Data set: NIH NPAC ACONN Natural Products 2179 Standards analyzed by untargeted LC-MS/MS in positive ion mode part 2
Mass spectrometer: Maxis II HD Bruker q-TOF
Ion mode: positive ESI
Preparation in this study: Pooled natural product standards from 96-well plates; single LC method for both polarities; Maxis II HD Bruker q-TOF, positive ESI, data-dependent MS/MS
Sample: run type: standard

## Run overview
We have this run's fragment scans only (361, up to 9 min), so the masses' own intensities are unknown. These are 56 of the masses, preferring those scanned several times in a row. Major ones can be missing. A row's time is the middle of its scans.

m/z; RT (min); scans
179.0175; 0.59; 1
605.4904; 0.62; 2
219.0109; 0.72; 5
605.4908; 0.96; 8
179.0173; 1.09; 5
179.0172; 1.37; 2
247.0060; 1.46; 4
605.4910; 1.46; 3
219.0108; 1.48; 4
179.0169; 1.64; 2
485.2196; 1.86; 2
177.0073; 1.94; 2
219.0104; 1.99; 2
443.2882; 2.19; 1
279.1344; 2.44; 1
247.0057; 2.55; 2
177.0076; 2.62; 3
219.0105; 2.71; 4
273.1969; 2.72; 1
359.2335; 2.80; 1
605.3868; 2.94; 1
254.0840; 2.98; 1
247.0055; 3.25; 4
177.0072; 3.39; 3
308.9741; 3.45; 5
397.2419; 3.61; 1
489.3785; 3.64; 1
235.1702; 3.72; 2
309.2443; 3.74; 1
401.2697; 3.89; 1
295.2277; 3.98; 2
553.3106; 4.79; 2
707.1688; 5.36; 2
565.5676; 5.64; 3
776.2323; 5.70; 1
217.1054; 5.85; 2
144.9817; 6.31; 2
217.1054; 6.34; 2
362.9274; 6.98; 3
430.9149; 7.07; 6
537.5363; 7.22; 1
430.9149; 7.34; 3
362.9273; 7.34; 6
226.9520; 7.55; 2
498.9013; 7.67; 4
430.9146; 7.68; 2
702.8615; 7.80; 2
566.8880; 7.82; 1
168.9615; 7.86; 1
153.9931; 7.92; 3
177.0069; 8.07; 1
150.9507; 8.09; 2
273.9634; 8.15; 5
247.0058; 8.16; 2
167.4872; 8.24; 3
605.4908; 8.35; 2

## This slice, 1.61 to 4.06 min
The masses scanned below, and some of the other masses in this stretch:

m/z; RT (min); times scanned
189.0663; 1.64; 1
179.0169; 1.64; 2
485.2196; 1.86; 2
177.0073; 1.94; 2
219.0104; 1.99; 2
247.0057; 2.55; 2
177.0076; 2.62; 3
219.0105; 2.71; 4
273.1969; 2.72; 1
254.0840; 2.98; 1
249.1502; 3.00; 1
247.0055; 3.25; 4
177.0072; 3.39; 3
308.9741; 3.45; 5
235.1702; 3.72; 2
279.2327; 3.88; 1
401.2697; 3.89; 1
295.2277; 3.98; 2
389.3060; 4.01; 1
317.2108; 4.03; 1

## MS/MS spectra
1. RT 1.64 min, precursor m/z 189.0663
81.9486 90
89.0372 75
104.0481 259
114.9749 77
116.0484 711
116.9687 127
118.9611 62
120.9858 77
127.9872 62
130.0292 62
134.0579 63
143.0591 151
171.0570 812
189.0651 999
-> Ion C10H9N2O2+, likely [M+H]+ of C10H8N2O2; structure open.

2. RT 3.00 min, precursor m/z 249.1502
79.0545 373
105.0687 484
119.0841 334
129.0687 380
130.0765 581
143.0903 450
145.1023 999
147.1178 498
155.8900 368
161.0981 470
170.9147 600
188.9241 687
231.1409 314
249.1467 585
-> Composition C15H21O3+; not identified further.

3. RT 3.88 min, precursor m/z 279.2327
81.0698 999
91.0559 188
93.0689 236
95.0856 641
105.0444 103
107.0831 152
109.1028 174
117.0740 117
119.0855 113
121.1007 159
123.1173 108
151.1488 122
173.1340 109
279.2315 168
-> Composition C18H31O2+; not identified further.

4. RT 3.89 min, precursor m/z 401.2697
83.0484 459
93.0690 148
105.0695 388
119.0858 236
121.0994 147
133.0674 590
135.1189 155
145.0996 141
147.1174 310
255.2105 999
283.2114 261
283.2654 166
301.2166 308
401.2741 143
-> Composition C25H37O4+; not identified further.

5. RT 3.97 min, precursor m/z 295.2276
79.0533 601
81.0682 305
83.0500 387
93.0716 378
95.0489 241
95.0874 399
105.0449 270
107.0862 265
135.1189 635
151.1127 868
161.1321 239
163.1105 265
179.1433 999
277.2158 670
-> Composition C18H31O3+; not identified further.

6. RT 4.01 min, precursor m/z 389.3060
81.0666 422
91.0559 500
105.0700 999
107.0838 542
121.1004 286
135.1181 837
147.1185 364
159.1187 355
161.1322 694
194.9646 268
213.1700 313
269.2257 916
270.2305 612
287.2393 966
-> Composition C25H41O3+; not identified further.

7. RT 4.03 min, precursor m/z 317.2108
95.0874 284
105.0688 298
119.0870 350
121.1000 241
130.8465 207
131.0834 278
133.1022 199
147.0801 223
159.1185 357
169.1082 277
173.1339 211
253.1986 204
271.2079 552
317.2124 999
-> Composition C20H29O3+; not identified further.
Structure candidates for C20H30O4 [M+H-H2O]+, most likely first:
- CC1C2=CC(=O)OC2(O)CC2C1CCC1C(C)(C)CCC(O)C21C (0.19)
- other (0.81)

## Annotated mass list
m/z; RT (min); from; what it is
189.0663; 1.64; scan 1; probably C10H8N2O2 [M+H]+
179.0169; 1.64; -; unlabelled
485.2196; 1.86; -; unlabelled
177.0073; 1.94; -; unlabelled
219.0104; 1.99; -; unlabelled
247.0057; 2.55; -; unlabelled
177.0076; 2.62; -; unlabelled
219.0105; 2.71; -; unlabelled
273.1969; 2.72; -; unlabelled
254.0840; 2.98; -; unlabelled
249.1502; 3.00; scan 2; C15H21O3+
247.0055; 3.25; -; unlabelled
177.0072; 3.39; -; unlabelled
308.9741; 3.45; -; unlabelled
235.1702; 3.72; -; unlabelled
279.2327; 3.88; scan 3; C18H31O2+
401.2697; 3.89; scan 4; C25H37O4+
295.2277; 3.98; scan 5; C18H31O3+
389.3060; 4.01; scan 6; C25H41O3+
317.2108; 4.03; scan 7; C20H29O3+